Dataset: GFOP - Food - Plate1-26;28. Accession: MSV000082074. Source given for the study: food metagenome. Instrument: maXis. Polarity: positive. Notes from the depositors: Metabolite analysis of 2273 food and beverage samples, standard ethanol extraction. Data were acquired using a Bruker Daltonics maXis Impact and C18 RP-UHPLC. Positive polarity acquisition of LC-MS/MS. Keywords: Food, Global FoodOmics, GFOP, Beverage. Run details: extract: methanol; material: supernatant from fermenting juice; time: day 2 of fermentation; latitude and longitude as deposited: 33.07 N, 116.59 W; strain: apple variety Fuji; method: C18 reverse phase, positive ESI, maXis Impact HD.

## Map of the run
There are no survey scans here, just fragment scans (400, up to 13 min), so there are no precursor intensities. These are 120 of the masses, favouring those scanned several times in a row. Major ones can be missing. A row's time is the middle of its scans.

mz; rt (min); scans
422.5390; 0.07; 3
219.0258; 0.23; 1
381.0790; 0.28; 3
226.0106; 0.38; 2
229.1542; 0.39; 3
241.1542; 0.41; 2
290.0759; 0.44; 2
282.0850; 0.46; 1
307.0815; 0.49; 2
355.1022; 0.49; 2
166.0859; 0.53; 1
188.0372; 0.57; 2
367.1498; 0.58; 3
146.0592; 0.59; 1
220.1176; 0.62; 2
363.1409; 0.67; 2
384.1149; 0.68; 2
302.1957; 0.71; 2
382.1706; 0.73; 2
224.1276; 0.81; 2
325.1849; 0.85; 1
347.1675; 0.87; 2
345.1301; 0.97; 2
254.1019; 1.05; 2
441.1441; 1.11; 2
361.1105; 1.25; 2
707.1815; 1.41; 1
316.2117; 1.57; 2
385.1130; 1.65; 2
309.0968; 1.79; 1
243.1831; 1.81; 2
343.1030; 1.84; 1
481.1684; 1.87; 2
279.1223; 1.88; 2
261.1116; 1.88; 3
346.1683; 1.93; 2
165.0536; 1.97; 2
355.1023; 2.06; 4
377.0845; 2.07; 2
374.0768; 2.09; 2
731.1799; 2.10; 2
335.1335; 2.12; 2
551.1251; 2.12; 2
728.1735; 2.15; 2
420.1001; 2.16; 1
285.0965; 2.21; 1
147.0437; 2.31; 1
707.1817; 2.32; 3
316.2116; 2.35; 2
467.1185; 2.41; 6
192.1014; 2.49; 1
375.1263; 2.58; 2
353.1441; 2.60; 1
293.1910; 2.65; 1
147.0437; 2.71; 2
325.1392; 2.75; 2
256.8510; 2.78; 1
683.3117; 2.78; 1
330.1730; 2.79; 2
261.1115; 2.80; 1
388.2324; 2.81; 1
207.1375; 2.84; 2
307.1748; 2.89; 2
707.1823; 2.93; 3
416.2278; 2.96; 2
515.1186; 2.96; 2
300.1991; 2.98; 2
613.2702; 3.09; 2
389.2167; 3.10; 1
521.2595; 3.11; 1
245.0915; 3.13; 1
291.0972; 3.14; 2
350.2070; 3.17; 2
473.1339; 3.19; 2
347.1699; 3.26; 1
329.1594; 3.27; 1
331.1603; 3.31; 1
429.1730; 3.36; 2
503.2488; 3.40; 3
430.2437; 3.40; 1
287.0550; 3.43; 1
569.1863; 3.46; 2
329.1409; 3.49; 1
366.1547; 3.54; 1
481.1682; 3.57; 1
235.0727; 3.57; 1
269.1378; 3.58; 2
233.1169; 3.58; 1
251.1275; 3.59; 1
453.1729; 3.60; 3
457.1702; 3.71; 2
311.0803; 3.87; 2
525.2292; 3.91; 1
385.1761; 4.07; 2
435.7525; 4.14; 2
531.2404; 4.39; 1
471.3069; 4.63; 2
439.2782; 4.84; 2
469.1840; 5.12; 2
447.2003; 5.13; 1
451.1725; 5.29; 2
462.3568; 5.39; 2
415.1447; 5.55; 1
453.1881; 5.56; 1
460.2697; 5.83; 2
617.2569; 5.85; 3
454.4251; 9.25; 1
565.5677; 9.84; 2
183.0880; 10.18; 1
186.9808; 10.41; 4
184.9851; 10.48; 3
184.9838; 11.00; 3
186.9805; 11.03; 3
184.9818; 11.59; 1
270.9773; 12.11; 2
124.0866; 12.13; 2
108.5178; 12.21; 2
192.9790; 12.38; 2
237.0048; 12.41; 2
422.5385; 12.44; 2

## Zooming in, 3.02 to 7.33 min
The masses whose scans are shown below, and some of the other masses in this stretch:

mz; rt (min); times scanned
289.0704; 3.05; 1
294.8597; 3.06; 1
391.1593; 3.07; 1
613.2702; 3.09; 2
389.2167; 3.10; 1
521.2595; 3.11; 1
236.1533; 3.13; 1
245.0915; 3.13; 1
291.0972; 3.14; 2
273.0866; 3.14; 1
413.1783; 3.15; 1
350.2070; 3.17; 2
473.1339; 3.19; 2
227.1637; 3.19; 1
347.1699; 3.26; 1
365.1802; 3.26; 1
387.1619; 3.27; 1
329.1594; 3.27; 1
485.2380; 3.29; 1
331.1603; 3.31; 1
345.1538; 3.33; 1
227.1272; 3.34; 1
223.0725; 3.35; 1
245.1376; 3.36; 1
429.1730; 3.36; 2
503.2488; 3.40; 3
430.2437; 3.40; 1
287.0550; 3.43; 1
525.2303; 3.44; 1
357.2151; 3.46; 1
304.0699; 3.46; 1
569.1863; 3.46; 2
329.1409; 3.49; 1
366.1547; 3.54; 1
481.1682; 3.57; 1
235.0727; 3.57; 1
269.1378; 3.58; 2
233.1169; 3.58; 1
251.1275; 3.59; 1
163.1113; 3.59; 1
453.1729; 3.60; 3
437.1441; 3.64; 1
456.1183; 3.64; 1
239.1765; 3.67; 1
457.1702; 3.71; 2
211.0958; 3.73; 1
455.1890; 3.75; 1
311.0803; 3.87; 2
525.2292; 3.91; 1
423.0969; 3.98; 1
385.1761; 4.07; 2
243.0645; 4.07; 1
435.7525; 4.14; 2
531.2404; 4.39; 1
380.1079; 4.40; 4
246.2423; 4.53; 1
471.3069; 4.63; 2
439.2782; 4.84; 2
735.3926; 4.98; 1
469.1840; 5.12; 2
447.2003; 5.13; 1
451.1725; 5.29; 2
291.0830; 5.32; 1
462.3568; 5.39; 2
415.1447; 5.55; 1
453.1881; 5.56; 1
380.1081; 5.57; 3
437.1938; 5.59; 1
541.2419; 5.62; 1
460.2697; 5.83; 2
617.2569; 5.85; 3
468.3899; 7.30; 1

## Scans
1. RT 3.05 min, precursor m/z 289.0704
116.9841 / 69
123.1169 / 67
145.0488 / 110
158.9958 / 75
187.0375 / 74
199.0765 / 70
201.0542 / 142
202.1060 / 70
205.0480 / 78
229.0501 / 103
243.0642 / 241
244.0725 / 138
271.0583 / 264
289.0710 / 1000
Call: Mass differences fit CH2O2 to 243.0642, C2H4O2 to 229.0501. Formula: undetermined. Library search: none.

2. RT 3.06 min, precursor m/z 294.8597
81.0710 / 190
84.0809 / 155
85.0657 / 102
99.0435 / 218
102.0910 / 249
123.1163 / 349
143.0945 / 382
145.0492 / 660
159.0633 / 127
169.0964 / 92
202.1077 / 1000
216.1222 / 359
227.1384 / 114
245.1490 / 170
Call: Fragments with one fitting formula: 84.0809 C5H10N+. Formula: undetermined. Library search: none.

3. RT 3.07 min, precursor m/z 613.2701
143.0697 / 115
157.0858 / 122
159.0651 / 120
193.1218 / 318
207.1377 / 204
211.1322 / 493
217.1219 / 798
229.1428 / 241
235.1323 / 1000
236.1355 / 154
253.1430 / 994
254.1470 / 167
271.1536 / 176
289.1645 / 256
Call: Composition C26H45O16+; not identified further. Estimated probability 0.97. Likely class: Fatty Acyls.
Fragment ions: 143.0697 C7H11O3+; 157.0858 C8H13O3+; 159.0651 C7H11O4+; 193.1218 C12H17O2+; 207.1377 C13H19O2+; 211.1322 C12H19O3+; 217.1219 C14H17O2+; 229.1428 C12H21O4+; 235.1323 C14H19O3+; 253.1430 C14H21O4+; 271.1536 C14H23O5+; 289.1645 C14H25O6+

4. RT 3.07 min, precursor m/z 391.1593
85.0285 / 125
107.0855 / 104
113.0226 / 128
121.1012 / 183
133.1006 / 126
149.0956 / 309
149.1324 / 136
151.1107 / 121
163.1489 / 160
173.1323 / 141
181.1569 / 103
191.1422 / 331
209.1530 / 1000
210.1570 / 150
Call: Ion C17H27O10+; neutral C17H26O10, RDBE 5; structure open.
Fragment ions: 85.0285 C4H5O2+; 107.0855 C8H11+; 113.0226 C5H5O3+; 121.1012 C9H13+; 133.1006 C10H13+; 149.0956 C10H13O+; 149.1324 C11H17+; 151.1107 C10H15O+; 173.1323 C13H17+; 191.1422 C13H19O+; 209.1530 C13H21O2+

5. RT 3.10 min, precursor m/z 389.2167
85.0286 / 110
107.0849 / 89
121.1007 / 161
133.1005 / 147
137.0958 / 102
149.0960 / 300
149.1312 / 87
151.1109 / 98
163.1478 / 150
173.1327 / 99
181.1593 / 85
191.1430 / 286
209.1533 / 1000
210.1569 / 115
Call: Ion C19H33O8+, likely [M+H]+ of C19H32O8; structure open. Estimated probability 0.98.
Fragment ions: 85.0286 C4H5O2+; 107.0849 C8H11+; 121.1007 C9H13+; 133.1005 C10H13+; 137.0958 C9H13O+; 149.0960 C10H13O+; 149.1312 C11H17+; 151.1109 C10H15O+; 163.1478 C12H19+; 173.1327 C13H17+; 181.1593 C12H21O+; 191.1430 C13H19O+; 209.1533 C13H21O2+

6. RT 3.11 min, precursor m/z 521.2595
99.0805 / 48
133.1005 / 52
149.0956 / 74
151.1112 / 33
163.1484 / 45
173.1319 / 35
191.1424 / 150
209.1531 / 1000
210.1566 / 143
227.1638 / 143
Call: Composition C24H41O12+; not identified further. Estimated probability 1.00.
Fragment ions: 99.0805 C6H11O+; 133.1005 C10H13+; 149.0956 C10H13O+; 163.1484 C12H19+; 191.1424 C13H19O+; 209.1531 C13H21O2+; 227.1638 C13H23O3+

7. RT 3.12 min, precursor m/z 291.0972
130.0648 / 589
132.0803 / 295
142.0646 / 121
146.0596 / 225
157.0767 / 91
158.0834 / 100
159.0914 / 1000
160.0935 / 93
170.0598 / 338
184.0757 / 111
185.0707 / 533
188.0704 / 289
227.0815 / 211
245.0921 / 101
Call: Composition C14H15N2O5+; not identified further. Estimated probability 1.00. Likely class: Carboxylic acids and derivatives.
Fragment ions: 130.0648 C9H8N+; 132.0803 C9H10N+; 142.0646 C10H8N+; 146.0596 C9H8NO+; 158.0834 C10H10N2+•; 159.0914 C10H11N2+; 170.0598 C11H8NO+; 184.0757 C12H10NO+; 185.0707 C11H9N2O+; 188.0704 C11H10NO2+; 227.0815 C13H11N2O2+; 245.0921 C13H13N2O3+

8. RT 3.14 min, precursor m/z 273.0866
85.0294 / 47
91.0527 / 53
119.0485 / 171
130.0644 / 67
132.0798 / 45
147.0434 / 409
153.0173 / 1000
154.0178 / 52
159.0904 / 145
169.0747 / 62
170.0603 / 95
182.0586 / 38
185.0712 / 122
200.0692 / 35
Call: [M+H-H2O]+ of C14H14N2O5; a weak lead is Malonyltryptophan, O=C(O)CC(=O)NC(Cc1c[nH]c2ccccc12)C(=O)O or something close to it. This ion alone may not settle the call. Estimated probability 0.55.
Fragment ions: 119.0485 C8H7O+; 130.0644 C9H8N+; 132.0798 C9H10N+; 147.0434 C9H7O2+; 153.0173 C7H5O4+; 159.0904 C10H11N2+; 170.0603 C11H8NO+; 185.0712 C11H9N2O+

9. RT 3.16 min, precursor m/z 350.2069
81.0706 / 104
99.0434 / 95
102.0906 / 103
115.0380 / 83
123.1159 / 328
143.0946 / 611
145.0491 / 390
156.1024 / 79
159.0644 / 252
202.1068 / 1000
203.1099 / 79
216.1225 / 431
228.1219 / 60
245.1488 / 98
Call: Ion C18H28N3O4+, likely [M+H]+ of C18H27N3O4; structure open. A better scan would help confirm this. Estimated probability 0.76.
Fragment ions: 81.0706 C6H9+; 99.0434 C5H7O2+; 102.0906 C5H12NO+; 115.0380 C5H7O3+; 123.1159 C9H15+; 145.0491 C6H9O4+; 156.1024 C8H14NO2+; 159.0644 C7H11O4+; 202.1068 C9H16NO4+; 216.1225 C10H18NO4+; 228.1219 C11H18NO4+; 245.1488 C11H21N2O4+

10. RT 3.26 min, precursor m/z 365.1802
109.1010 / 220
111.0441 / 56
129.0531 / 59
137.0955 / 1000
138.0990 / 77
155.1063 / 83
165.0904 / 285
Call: Ion C16H29O9+, likely [M+H]+ of C16H28O9; structure open. Estimated probability 0.90.
Fragment ions: 109.1010 C8H13+; 111.0441 C6H7O2+; 137.0955 C9H13O+; 155.1063 C9H15O2+; 165.0904 C10H13O2+
Possible structures for C16H28O9 [M+H]+ (probability): CC(=CCCC(C)CC(=O)O)C(=O)OCC(O)C(O)C(O)C(O)CO (in silico) 0.12; none of these 0.88

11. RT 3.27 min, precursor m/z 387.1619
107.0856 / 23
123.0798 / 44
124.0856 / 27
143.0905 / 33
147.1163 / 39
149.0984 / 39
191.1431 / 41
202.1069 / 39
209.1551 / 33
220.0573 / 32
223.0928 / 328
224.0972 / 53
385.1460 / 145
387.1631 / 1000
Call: Comes out with scan 10, and together they fit one molecule, C16H28O9, as [M+H]+ there and [M+Na]+ here. So this ion is probably C16H28NaO9+.
Fragment ions: 107.0856 C8H11+; 123.0798 C8H11O+; 147.1163 C11H15+; 191.1431 C13H19O+; 223.0928 C10H16NaO4+; 387.1631 C16H28NaO9+ precursor

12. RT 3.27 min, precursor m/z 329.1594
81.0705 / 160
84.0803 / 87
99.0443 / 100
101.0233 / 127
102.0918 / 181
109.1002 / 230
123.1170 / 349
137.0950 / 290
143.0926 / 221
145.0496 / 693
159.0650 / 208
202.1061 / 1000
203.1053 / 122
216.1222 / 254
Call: Composition C16H25O7+; not identified further. This ion alone may not settle the call. Estimated probability 0.95.
Fragment ions: 81.0705 C6H9+; 99.0443 C5H7O2+; 101.0233 C4H5O3+; 109.1002 C8H13+; 123.1170 C9H15+; 137.0950 C9H13O+; 145.0496 C6H9O4+; 159.0650 C7H11O4+; 203.1053 C13H15O2+

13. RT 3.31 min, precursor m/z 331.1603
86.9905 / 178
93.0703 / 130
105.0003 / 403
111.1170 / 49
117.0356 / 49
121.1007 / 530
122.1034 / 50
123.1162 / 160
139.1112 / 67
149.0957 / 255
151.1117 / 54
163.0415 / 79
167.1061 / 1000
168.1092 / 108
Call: Fragments with one fitting formula: 123.1162 C9H15+, 121.1007 C9H13+, 93.0703 C7H9+. Formula: undetermined. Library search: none.

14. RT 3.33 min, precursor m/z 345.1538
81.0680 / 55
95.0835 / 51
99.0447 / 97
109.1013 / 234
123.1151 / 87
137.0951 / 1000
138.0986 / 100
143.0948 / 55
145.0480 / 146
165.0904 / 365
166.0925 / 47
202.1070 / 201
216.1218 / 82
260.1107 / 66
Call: Best ion formula, uncertain: C16H25O8+. Estimated probability 0.89.
Fragment ions: 99.0447 C5H7O2+; 109.1013 C8H13+; 137.0951 C9H13O+; 165.0904 C10H13O2+

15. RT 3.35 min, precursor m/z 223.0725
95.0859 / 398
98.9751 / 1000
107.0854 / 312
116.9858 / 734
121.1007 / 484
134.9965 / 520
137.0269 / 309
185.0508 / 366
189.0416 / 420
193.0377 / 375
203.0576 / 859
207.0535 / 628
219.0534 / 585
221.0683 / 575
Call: Fragments with one fitting formula: 95.0859 C7H11+. Formula: undetermined. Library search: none.

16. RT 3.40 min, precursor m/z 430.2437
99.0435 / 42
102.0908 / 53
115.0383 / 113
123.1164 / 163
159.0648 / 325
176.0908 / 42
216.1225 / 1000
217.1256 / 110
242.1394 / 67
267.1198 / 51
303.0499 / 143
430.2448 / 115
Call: Likely COC(=O)CCC(=O)OCCN1C(C)(C)CC(OC(=O)CCC(=O)OC)CC1(C)C (C21H35NO8, [M+H]+). Estimated probability 0.78.
Fragment ions: 99.0435 C5H7O2+; 102.0908 C5H12NO+; 115.0383 C5H7O3+ (piece *C(=O)CCC(=O)OC); 123.1164 C9H15+; 159.0648 C7H11O4+ (piece *CCOC(=O)CCC(=O)OC); 176.0908 C7H14NO4+; 216.1225 C10H18NO4+; 242.1394 C12H20NO4+; 430.2448 C21H36NO8+ precursor
Possible structures for C21H35NO8 [M+H]+ (probability): COC(=O)CCC(=O)OCCN1C(C)(C)CC(OC(=O)CCC(=O)OC)CC1(C)C 0.78; none of these 0.22

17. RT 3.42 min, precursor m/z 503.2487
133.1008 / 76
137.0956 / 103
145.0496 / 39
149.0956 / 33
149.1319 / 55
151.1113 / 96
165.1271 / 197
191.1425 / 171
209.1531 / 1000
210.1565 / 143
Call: [M+H]+ of C24H38O11; a weak lead is CC1=C(C=CC(C)OC2OC(COC3OCC(O)C(O)C3O)C(O)C(O)C2O)C(C)(C)CC(=O)C1 or something close to it. Estimated probability 0.51.
Fragment ions: 133.1008 C10H13+; 137.0956 C9H13O+; 149.1319 C11H17+; 151.1113 C10H15O+; 165.1271 C11H17O+; 191.1425 C13H19O+; 209.1531 C13H21O2+
Possible structures for C24H38O11 [M+H]+ (probability): CC1=C(C=CC(C)OC2OC(COC3OCC(O)C(O)C3O)C(O)C(O)C2O)C(C)(C)CC(=O)C1 0.25; CC1=CC(=O)CC(C)(C)C1C=CC(C)OC1OC(COC2OC(CO)C(O)C2O)C(O)C(O)C1O 0.07; CC1=C(C=CC(C)OC2OC(CO)C(O)C(O)C2OC2OCC(O)(CO)C2O)C(C)(C)CC(=O)C1 0.05; 3-Oxo-alpha-ionol 9-[apiosyl-(1->6)-glucoside], CC1=CC(=O)CC(C)(C)C1C=CC(C)OC1OC(COC2OCC(O)(CO)C2O)C(O)C(O)C1O 0.03; none of these 0.60

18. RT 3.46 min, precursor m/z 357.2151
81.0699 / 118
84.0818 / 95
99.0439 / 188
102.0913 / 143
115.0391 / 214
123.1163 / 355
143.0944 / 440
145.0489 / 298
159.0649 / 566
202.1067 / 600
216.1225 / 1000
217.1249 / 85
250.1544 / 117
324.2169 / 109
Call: Reads as magnesium adduct ion (MgC17H34N2O2Cl+). Estimated probability 0.51.

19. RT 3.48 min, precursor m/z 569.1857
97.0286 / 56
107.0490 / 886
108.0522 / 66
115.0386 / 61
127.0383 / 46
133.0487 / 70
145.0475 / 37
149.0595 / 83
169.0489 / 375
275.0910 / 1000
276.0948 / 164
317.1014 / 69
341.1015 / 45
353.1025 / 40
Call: Ion C26H33O14+, likely [M+H]+ of C26H32O14; structure open. Estimated probability 1.00. Likely class: Flavonoids.
Fragment ions: 97.0286 C5H5O2+; 107.0490 C7H7O+; 115.0386 C5H7O3+; 127.0383 C6H7O3+; 133.0487 C5H9O4+; 149.0595 C9H9O2+; 169.0489 C8H9O4+; 275.0910 C15H15O5+; 317.1014 C17H17O6+; 341.1015 C19H17O6+

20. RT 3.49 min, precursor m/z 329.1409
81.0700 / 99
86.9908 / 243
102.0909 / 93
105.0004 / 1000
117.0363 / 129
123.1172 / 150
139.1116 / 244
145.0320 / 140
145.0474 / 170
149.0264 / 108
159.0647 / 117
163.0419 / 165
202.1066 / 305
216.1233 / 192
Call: Fragments with one fitting formula: 139.1116 C9H15O+, 123.1172 C9H15+, 81.0700 C6H9+. Formula: undetermined. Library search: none.

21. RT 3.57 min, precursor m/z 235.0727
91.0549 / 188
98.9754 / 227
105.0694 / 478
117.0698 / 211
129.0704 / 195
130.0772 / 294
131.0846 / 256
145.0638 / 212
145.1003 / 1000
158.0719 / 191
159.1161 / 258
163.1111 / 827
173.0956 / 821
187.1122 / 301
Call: Fragments with one fitting formula: 131.0846 C10H11+, 129.0704 C10H9+, 117.0698 C9H9+, 105.0694 C8H9+, 91.0549 C7H7+. Formula: undetermined. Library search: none.

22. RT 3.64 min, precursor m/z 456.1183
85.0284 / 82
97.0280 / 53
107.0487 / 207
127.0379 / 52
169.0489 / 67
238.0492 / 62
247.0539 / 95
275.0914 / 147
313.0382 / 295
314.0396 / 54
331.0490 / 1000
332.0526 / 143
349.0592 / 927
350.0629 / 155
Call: Fragments with one fitting formula: 85.0284 C4H5O2+. Formula: undetermined. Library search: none.

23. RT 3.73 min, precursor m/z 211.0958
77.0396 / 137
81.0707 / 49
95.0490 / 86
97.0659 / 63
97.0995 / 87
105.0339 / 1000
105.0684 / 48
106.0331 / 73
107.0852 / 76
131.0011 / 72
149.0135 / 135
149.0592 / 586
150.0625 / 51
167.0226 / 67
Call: Best ion formula, uncertain: C11H15O4+. This spectrum alone may not be enough to confirm it. Estimated probability 0.63.
Fragment ions: 95.0490 C6H7O+; 105.0339 C7H5O+; 107.0852 C8H11+; 149.0592 C9H9O2+
Possible structures for C11H14O4 [M+H]+ (probability): 2-(2-Hydroxyethoxy)ethyl benzoate, O=C(OCCOCCO)c1ccccc1 0.40; none of these 0.60

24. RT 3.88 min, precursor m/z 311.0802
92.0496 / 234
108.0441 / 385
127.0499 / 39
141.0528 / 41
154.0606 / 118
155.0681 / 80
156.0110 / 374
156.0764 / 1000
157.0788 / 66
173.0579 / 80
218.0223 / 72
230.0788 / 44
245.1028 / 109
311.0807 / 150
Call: Likely Sulfadimethoxine, COc1cc(NS(=O)(=O)c2ccc(N)cc2)nc(OC)n1 (C12H14N4O4S, [M+H]+). Estimated probability 0.79. Likely class: Benzene and substituted derivatives.
Fragment ions: 92.0496 C6H6N+ (piece *c1ccc(N)cc1); 108.0441 C6H6NO+; 154.0606 C6H8N3O2+ (piece *Nc1cc(OC)nc(OC)n1); 156.0110 C6H6NO2S+ (piece *S(=O)(=O)c1ccc(N)cc1); 156.0764 C6H10N3O2+ (piece *Nc1cc(OC)nc(OC)n1); 218.0223 C6H8N3O4S+ (piece *S(=O)(=O)Nc1cc(OC)nc(OC)n1); 245.1028 C12H13N4O2+; 311.0807 C12H15N4O4S+ precursor
Possible structures for C12H14N4O4S [M+H]+ (probability): Sulfadimethoxine, COc1cc(NS(=O)(=O)c2ccc(N)cc2)nc(OC)n1 0.79; sulphamoprine, COc1cc(OC)nc(NS(=O)(=O)c2ccc(N)cc2)n1 0.09; Sulfadoxine, COc1ncnc(NS(=O)(=O)c2ccc(N)cc2)c1OC 0.05; none of these 0.07

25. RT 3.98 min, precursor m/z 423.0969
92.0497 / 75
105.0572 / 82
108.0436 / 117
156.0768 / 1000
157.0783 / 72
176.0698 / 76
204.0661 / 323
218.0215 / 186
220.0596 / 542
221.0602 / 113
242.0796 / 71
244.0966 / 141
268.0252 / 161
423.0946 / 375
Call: Fragments with one fitting formula: 92.0497 C6H6N+. Candidate ion formulas, none certain: C17H19N4O7S+ 0.31. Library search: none.

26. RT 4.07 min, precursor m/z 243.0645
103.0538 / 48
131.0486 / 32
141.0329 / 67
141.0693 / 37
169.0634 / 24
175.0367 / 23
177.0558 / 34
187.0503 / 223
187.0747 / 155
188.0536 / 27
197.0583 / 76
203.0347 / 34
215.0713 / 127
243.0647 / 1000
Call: Mass differences fit CH2O2 to 197.0583, C2H2O3 to 169.0634. Fragments with one fitting formula: 141.0693 C11H9+, 103.0538 C8H7+. Formula: undetermined. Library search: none.

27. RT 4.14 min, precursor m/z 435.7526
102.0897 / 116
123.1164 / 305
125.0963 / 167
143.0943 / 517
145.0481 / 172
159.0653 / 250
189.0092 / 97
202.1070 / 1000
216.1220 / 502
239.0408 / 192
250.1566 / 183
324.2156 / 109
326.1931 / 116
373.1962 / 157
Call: Fragments with one fitting formula: 125.0963 C8H13O+, 123.1164 C9H15+. Formula: undetermined. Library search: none.

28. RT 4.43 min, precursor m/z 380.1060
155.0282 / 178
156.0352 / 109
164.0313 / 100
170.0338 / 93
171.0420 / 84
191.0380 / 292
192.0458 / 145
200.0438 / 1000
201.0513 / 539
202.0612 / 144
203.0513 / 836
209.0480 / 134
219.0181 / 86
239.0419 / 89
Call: Mass differences fit C6H12O6 to 200.0438. Formula: undetermined. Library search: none.

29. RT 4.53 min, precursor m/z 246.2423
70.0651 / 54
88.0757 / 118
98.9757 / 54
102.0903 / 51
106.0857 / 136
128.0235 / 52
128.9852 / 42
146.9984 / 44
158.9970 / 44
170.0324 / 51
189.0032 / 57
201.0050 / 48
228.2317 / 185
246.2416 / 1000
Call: Composition C14H32NO2+; not identified further. A better scan would help confirm this.

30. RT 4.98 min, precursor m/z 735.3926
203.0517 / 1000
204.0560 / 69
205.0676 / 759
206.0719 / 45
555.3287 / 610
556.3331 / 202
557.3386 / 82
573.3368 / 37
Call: Best ion formula, uncertain: C37H60NaO13+. Estimated probability 0.51.
Fragment ions: 203.0517 C6H12NaO6+; 205.0676 C6H14NaO6+; 555.3287 C31H48NaO7+

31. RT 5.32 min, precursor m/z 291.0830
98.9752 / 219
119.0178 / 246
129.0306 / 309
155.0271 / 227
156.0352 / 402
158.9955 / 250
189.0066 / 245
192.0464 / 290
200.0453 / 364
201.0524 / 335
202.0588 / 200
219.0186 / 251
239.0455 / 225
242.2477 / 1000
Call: Mass differences fit C6H10O5 to 129.0306. Formula: undetermined. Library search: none.

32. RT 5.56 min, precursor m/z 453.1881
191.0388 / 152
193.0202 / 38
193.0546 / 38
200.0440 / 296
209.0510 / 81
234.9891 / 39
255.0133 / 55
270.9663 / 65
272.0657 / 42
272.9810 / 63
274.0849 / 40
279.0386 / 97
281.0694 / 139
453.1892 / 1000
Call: Best ion formula, uncertain: C24H30NaO7+. A better scan would help confirm this.

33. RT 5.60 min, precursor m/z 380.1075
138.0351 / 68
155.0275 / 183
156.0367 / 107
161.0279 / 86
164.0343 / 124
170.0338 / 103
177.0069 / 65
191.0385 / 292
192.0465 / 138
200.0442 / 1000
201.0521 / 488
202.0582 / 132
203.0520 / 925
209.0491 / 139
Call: Mass differences fit C6H12O6 to 200.0442. Formula: undetermined. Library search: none.

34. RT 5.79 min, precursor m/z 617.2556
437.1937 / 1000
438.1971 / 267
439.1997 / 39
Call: Ion C30H42NaO12+, likely [M+Na]+ of C30H42O12; structure open. Estimated probability 0.73.
Fragment ions: 437.1937 C24H30NaO6+

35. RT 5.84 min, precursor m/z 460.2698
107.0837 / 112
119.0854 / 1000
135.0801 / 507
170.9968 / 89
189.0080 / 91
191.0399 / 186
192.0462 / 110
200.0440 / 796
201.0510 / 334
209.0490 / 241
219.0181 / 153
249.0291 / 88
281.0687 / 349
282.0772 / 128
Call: Fragments with one fitting formula: 119.0854 C9H11+. Formula: undetermined. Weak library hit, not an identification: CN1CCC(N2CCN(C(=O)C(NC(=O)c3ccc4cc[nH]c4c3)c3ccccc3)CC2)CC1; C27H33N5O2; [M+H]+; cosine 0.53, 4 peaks.

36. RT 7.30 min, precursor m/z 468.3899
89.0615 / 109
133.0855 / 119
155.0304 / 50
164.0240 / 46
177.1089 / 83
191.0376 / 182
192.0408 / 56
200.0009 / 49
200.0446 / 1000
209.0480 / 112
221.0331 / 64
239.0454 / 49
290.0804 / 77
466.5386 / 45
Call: Best ion formula, uncertain: C24H54NO7+. This spectrum alone may not be enough to confirm it. Some main peaks are unassigned, so the spectrum may be mixed.

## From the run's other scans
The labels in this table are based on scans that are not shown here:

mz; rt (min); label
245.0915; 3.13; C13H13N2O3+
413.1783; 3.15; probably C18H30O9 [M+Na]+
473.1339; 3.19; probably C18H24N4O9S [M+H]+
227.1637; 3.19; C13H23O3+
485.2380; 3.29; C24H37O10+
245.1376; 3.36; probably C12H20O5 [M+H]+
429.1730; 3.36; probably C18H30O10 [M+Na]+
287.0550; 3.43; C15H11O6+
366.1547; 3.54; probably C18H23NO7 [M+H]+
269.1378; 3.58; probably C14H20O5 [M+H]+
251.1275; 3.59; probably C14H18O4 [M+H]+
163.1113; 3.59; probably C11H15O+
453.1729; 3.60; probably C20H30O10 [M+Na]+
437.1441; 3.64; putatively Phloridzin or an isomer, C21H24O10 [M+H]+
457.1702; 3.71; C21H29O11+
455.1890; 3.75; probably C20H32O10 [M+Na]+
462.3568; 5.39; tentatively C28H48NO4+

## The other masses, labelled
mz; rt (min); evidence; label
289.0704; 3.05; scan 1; unknown
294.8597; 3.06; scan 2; unknown
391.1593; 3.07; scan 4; C17H27O10+
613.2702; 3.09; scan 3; C26H45O16+
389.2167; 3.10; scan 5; probably C19H32O8 [M+H]+
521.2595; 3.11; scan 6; C24H41O12+
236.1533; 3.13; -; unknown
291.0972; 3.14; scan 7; C14H15N2O5+
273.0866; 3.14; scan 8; tentatively Malonyltryptophan or an isomer, C14H14N2O5 [M+H-H2O]+
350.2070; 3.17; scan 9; probably C18H27N3O4 [M+H]+
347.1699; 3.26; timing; probably [M+H-H2O]+ of the molecule that gives 365.1802 (C16H28O9)
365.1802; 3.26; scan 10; probably C16H28O9 [M+H]+
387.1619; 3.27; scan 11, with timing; probably [M+Na]+ of the molecule that gives 365.1802 (C16H28O9)
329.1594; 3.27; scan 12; probably C16H25O7+
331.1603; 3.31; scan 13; unknown
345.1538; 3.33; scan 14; tentatively C16H25O8+
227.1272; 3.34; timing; probably [M+H-H2O]+ of the molecule that gives 245.1376 (C12H20O5)
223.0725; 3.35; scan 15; unknown
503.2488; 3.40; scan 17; tentatively CC1=C(C=CC(C)OC2OC(COC3OCC(O)C(O)C3O)C(O)C(O)C2O)C(C)(C)CC(=O)C1 or an isomer, C24H38O11 [M+H]+
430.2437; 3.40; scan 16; likely COC(=O)CCC(=O)OCCN1C(C)(C)CC(OC(=O)CCC(=O)OC)CC1(C)C, C21H35NO8 [M+H]+, usually a lab contaminant
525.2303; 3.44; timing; probably [M+Na]+ of the molecule that gives 503.2488 (C24H38O11)
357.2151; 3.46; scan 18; probably a magnesium adduct ion
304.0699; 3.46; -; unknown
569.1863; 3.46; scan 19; probably C26H32O14 [M+H]+
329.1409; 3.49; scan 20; unknown
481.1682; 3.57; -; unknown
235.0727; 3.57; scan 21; unknown
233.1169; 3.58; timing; probably [M+H-2H2O]+ of the molecule that gives 269.1378 (C14H20O5)
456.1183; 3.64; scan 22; unknown
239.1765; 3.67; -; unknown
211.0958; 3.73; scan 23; tentatively C11H15O4+
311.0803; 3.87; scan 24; likely Sulfadimethoxine, C12H14N4O4S [M+H]+, often an added standard
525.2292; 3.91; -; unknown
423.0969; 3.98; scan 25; unknown
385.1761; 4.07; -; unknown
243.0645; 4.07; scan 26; unknown
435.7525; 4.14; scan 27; unknown
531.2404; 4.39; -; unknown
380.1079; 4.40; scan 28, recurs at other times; unknown (perhaps background, or a peak's tail)
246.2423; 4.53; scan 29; probably C14H32NO2+
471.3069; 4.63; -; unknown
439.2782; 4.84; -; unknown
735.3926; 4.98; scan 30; tentatively C37H60NaO13+
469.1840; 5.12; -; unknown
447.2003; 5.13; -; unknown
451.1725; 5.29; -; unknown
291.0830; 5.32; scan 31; unknown
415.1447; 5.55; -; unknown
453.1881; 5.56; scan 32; tentatively C24H30NaO7+
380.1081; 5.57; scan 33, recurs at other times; unknown (perhaps background, or a peak's tail)
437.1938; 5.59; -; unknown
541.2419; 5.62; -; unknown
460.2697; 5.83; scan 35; unknown
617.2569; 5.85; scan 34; probably C30H42O12 [M+Na]+
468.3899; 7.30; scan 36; tentatively C24H54NO7+ (the spectrum may be mixed)

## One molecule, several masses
- At 3.26 min, 3 masses probably come from one molecule, C16H28O9: 365.1802 [M+H]+, 387.1619 [M+Na]+ and 347.1699 [M+H-H2O]+.
- At 3.36 min, 2 masses probably come from one molecule, C12H20O5: 245.1376 [M+H]+ and 227.1272 [M+H-H2O]+.
- At 3.40 min, 2 masses probably come from one molecule, tentatively CC1=C(C=CC(C)OC2OC(COC3OCC(O)C(O)C3O)C(O)C(O)C2O)C(C)(C)CC(=O)C1 or an isomer (C24H38O11): 503.2488 [M+H]+ and 525.2303 [M+Na]+.
- At 3.58 min, 2 masses probably come from one molecule, C14H20O5: 269.1378 [M+H]+ and 233.1169 [M+H-2H2O]+.